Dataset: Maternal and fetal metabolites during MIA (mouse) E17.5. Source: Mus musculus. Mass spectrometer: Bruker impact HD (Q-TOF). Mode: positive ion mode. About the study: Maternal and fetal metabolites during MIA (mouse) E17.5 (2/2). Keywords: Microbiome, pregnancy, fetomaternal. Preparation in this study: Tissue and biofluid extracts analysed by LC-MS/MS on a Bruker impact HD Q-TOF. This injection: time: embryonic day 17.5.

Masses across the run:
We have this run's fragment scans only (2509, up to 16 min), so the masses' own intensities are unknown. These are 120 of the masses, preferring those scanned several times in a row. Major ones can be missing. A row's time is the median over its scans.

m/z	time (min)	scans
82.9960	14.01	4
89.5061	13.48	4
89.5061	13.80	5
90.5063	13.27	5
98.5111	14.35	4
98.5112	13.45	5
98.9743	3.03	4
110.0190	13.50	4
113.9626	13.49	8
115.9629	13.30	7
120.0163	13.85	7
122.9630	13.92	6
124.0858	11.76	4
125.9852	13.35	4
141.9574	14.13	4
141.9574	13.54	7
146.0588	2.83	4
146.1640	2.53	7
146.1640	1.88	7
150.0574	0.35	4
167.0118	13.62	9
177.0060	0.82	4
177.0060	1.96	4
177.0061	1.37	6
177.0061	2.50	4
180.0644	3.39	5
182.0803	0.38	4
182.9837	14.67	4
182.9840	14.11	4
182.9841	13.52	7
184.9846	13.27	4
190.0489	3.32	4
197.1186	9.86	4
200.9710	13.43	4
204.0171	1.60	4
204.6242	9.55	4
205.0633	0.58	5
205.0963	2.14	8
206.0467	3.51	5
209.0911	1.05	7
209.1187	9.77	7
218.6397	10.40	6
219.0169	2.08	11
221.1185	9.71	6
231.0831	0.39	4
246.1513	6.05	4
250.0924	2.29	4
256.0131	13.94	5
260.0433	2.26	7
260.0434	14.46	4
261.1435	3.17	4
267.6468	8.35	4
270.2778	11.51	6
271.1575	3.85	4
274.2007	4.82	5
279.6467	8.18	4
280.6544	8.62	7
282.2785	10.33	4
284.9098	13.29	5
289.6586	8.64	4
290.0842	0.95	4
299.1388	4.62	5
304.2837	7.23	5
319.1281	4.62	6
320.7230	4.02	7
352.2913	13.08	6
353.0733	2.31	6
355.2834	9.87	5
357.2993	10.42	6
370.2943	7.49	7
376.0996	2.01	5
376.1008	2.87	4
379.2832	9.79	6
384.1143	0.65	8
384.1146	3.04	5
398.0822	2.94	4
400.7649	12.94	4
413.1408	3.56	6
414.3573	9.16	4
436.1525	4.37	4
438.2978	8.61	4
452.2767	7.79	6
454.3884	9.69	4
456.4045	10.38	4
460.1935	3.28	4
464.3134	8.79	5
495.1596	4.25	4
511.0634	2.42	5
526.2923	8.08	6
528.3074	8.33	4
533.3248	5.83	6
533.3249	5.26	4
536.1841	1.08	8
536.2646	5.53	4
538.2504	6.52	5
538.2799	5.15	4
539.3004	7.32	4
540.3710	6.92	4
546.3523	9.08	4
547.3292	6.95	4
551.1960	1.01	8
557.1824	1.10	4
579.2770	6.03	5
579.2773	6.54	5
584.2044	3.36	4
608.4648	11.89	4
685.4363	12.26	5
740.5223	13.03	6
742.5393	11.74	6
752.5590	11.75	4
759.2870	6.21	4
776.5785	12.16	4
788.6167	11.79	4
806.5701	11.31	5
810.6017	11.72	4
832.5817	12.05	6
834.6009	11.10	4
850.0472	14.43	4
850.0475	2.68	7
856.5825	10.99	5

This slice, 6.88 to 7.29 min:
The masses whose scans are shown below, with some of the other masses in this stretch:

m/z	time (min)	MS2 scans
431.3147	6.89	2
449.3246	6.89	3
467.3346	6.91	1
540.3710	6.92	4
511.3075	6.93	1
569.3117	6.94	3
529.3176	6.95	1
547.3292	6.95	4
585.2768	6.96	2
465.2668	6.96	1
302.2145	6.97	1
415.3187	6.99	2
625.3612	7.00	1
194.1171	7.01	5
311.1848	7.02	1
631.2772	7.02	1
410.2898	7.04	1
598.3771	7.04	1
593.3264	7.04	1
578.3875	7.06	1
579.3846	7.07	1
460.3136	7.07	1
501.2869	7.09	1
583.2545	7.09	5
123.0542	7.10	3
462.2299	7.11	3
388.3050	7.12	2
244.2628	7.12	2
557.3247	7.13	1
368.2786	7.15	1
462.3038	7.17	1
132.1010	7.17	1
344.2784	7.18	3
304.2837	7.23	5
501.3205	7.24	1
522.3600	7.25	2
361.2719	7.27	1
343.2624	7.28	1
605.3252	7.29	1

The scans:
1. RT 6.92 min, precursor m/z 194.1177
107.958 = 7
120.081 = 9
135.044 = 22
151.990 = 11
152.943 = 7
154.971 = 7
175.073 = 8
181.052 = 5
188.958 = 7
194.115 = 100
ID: Ion C11H16NO2+, likely [M+H]+ of C11H15NO2; structure open.

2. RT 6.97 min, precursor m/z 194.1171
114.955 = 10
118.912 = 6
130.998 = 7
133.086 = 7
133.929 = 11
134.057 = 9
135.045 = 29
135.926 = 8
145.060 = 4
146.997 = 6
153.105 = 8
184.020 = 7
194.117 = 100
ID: Tentative composition C11H16NO2+. This scan alone may not settle the call.

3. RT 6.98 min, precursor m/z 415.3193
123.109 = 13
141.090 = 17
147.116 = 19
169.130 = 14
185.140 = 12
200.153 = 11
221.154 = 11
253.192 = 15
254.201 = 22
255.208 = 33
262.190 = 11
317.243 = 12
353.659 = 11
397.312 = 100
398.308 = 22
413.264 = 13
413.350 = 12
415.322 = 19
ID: Ion C27H43O3+, likely [M+H]+ of C27H42O3; structure open.

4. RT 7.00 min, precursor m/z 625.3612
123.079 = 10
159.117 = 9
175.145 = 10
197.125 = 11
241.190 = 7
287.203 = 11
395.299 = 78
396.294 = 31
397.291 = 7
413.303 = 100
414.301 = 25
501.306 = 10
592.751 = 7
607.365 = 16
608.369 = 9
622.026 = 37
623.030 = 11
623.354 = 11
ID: Ion C33H53O11+, likely [M+H]+ of C33H52O11; structure open. This scan alone may not settle the call. (p = 0.70).
Peak formulas, by exact mass:
413.303: C27H41O3+
397.291: C23H41O5+
395.299: C20H43O7+
159.117: C12H15+
123.079: C8H11O+

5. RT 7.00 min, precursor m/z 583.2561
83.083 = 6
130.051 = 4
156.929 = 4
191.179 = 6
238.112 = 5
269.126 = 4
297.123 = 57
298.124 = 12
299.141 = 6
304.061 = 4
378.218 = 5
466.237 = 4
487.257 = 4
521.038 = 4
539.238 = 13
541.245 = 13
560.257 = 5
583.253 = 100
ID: Tentative composition C33H35N4O6+. (p = 0.66).
Peak formulas, by exact mass:
583.253: C33H35N4O6+ precursor
539.238: C32H33N3O5+•
487.257: C30H35N2O4+
466.237: C31H32NO3+
299.141: C22H19O+
297.123: C17H17N2O3+
269.126: C16H17N2O2+
191.179: C14H23+

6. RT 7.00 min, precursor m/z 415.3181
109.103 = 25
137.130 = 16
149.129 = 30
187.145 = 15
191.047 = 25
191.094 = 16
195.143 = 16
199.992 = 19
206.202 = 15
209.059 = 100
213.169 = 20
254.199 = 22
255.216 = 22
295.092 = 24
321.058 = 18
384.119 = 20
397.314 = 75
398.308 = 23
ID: Tentative composition C27H43O3+. This scan alone may not settle the call. Much of the strong signal is not assigned to this ion.

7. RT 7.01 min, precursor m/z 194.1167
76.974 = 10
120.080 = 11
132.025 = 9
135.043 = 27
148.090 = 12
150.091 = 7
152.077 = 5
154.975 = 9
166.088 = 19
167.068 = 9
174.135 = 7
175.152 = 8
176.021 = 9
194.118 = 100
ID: Tentative composition C11H16NO2+. This scan alone may not settle the call.

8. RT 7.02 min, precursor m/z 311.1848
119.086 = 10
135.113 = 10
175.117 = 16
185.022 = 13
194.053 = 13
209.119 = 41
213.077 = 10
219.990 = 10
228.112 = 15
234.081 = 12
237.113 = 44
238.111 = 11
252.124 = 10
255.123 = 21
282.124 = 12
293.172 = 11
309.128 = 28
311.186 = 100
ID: Neutral losses: H2O to 293.172. No formula scored well. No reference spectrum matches.

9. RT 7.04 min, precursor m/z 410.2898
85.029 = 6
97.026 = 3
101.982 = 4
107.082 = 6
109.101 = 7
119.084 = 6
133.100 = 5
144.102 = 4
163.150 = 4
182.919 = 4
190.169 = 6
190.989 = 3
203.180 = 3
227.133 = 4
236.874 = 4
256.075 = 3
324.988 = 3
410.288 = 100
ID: acylcarnitine; CAR 16:3;O; C23H39NO5; [M+H]+.
Peak formulas, by exact mass:
410.288: C23H40NO5+ precursor
144.102: C7H14NO2+
133.100: C10H13+
109.101: C8H13+
101.982: C2NO4+
85.029: C4H5O2+

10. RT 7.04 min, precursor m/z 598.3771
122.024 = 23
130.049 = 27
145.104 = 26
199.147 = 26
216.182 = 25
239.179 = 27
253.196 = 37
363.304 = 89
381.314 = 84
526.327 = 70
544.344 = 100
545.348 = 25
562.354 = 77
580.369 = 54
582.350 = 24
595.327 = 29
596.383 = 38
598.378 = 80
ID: Tentative composition C32H56NO7S+. (p = 0.55).
Peak formulas, by exact mass:
598.378: C32H56NO7S+ precursor
562.354: C32H52NO5S+
544.344: C32H50NO4S+
526.327: C29H50O6S+•
381.314: C27H41O+
253.196: C16H29S+
239.179: C18H23+
199.147: C15H19+
145.104: C8H17S+
130.049: C5H8NO3+
122.024: C6H4NO2+

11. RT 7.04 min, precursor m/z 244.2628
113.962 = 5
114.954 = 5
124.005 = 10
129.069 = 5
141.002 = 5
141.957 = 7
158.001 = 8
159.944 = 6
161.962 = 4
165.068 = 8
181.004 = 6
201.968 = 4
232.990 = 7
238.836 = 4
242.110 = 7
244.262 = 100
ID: Tentative composition C15H34NO+. This scan alone may not settle the call.

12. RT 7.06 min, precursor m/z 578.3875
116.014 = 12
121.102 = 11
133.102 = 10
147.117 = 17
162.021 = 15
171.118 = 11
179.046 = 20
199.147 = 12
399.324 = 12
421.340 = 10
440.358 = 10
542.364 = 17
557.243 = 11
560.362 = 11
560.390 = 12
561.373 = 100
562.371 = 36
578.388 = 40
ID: Neutral losses: 2 H2O to 542.364. No formula scored well. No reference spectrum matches.

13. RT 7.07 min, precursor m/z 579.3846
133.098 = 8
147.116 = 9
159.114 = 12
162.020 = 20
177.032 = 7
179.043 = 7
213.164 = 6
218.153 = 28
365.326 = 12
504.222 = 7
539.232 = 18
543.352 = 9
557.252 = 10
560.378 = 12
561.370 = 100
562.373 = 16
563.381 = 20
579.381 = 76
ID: Neutral losses: H2O to 561.370. Fragments with one fitting formula: 147.116 C11H15+. No formula scored well. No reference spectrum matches.

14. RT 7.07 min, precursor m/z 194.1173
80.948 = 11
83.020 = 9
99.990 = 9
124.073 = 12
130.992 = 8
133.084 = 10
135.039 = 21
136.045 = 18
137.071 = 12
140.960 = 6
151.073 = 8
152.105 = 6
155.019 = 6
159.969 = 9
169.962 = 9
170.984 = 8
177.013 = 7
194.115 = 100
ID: Tentative composition C11H16NO2+. This scan alone may not settle the call.

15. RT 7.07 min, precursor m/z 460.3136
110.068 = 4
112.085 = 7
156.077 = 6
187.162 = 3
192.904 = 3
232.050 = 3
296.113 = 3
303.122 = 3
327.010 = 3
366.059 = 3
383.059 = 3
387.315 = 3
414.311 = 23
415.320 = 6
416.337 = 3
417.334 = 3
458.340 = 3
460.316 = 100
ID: No formula scored well. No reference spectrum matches.

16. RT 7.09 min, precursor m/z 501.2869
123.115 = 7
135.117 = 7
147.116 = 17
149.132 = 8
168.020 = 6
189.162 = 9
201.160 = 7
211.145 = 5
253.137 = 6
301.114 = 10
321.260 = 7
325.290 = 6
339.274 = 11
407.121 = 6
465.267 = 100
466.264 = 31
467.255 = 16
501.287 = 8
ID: Fragments with one fitting formula: 149.132 C11H17+, 147.116 C11H15+, 135.117 C10H15+. No formula scored well. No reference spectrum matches.

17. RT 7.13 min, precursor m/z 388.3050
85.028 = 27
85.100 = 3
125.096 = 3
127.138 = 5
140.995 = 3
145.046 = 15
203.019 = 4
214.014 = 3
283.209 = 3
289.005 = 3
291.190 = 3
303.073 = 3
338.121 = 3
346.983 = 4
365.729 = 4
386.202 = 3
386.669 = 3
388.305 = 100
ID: Tentative composition C21H42NO5+.

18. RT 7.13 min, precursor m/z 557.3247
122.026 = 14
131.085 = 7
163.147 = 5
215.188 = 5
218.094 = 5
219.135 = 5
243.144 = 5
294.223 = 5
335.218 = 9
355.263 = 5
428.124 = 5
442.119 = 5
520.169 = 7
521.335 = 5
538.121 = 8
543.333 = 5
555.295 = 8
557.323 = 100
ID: Fragments with one fitting formula: 163.147 C12H19+, 131.085 C10H11+. No formula scored well. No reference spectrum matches.

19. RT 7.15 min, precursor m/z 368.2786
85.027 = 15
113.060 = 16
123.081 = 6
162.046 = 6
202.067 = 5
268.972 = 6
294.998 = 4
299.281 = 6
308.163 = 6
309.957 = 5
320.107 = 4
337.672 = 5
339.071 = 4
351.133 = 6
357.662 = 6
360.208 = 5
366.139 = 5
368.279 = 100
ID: Tentative composition C21H38NO4+.

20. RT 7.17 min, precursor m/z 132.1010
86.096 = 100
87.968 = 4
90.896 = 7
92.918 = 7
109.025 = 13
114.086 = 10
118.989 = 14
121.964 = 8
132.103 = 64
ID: Tentatively Leucine, CC(C)CC(N)C(=O)O or a related isomer (C6H13NO2, [M+H]+). (p = 0.57). Class: Carboxylic acids and derivatives. This scan alone may not settle the call.
Peak formulas, by exact mass:
132.103: C6H14NO2+ precursor
86.096: C5H12N+

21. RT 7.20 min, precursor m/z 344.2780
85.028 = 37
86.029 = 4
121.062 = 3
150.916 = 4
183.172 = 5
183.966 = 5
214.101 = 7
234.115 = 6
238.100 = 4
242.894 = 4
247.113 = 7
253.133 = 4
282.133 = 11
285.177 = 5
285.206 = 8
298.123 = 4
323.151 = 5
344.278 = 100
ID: The ion is C19H38NO4+.

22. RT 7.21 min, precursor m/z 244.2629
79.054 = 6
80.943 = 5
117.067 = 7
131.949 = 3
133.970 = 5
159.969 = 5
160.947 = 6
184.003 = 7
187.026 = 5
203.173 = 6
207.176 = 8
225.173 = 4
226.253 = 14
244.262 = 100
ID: Tentative composition C15H34NO+.

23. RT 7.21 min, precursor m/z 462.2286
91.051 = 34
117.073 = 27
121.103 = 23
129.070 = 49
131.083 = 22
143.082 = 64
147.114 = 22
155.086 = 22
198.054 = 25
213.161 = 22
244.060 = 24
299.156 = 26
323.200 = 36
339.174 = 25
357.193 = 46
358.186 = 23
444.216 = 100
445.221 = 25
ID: Tentatively LTE4, CCCCCC=CCC=CC=CC=CC(SCC(N)C(=O)O)C(O)CCCC(=O)O or a related isomer (C23H37NO5S, [M+Na]+). (p = 0.56).
Peak formulas, by exact mass:
444.216: C23H35NNaO4S+
155.086: C7H16NaS+
129.070: C10H9+
117.073: C6H13S+

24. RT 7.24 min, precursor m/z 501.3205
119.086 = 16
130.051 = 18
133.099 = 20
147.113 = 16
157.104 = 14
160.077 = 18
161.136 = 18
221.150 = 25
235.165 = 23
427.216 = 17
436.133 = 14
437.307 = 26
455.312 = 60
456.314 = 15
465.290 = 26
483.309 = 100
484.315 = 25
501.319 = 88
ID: The ion is C30H45O6+.

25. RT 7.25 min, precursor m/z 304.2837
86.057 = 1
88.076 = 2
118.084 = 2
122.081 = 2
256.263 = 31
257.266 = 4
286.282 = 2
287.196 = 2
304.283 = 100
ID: Tentative composition C17H38NO3+. This scan alone may not settle the call. (p = 0.76).
Peak formulas, by exact mass:
304.283: C17H38NO3+ precursor
256.263: C16H34NO+
122.081: C4H12NO3+
88.076: C4H10NO+

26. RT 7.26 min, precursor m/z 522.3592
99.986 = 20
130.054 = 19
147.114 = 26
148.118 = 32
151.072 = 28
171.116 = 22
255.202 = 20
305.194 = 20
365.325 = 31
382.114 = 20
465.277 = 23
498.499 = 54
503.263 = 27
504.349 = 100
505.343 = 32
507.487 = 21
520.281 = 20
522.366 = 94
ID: Fragments with one fitting formula: 171.116 C13H15+. No formula scored well. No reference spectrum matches.

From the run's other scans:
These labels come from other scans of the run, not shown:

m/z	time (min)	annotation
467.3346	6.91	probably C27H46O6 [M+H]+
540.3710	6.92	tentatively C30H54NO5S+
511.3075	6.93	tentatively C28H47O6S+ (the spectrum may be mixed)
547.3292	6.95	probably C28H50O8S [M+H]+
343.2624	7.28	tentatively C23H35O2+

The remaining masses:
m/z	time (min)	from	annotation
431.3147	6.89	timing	probably [M+H-2H2O]+ of the molecule that gives 467.3346 (C27H46O6)
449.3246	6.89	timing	probably [M+H-H2O]+ of the molecule that gives 467.3346 (C27H46O6)
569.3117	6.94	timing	probably [M+Na]+ of the molecule that gives 547.3292 (C28H50O8S)
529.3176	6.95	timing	probably [M+H-H2O]+ of the molecule that gives 547.3292 (C28H50O8S)
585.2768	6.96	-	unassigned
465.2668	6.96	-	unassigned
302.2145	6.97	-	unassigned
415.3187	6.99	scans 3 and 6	probably C27H42O3 [M+H]+
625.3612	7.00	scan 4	probably C33H52O11 [M+H]+
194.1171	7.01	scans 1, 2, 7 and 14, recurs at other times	probably C11H15NO2 [M+H]+ (perhaps background, or a peak's tail)
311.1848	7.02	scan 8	unassigned
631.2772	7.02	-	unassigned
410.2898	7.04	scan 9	CAR 16:3;O, C23H39NO5 [M+H]+
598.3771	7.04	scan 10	tentatively C32H56NO7S+
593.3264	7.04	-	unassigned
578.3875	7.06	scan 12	unassigned
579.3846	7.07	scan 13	unassigned
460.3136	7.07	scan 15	unassigned
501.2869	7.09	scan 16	unassigned
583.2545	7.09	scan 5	tentatively C33H35N4O6+
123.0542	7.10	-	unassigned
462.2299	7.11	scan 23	tentatively LTE4 or an isomer, C23H37NO5S [M+Na]+
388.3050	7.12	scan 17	tentatively C21H42NO5+
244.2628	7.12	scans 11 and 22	tentatively C15H34NO+
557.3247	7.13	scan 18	unassigned
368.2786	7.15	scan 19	tentatively C21H38NO4+
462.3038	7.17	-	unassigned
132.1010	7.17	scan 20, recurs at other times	tentatively Leucine or an isomer, C6H13NO2 [M+H]+ (perhaps background, or a peak's tail)
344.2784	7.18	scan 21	probably C19H38NO4+
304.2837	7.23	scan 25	tentatively C17H38NO3+
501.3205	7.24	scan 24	probably C30H45O6+
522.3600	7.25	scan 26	unassigned
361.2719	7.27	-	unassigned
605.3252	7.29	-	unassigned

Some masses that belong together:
- At 6.91 min, 3 masses probably come from one molecule, C27H46O6: 467.3346 [M+H]+, 449.3246 [M+H-H2O]+ and 431.3147 [M+H-2H2O]+.
- At 6.95 min, 3 masses probably come from one molecule, C28H50O8S: 547.3292 [M+H]+, 569.3117 [M+Na]+ and 529.3176 [M+H-H2O]+.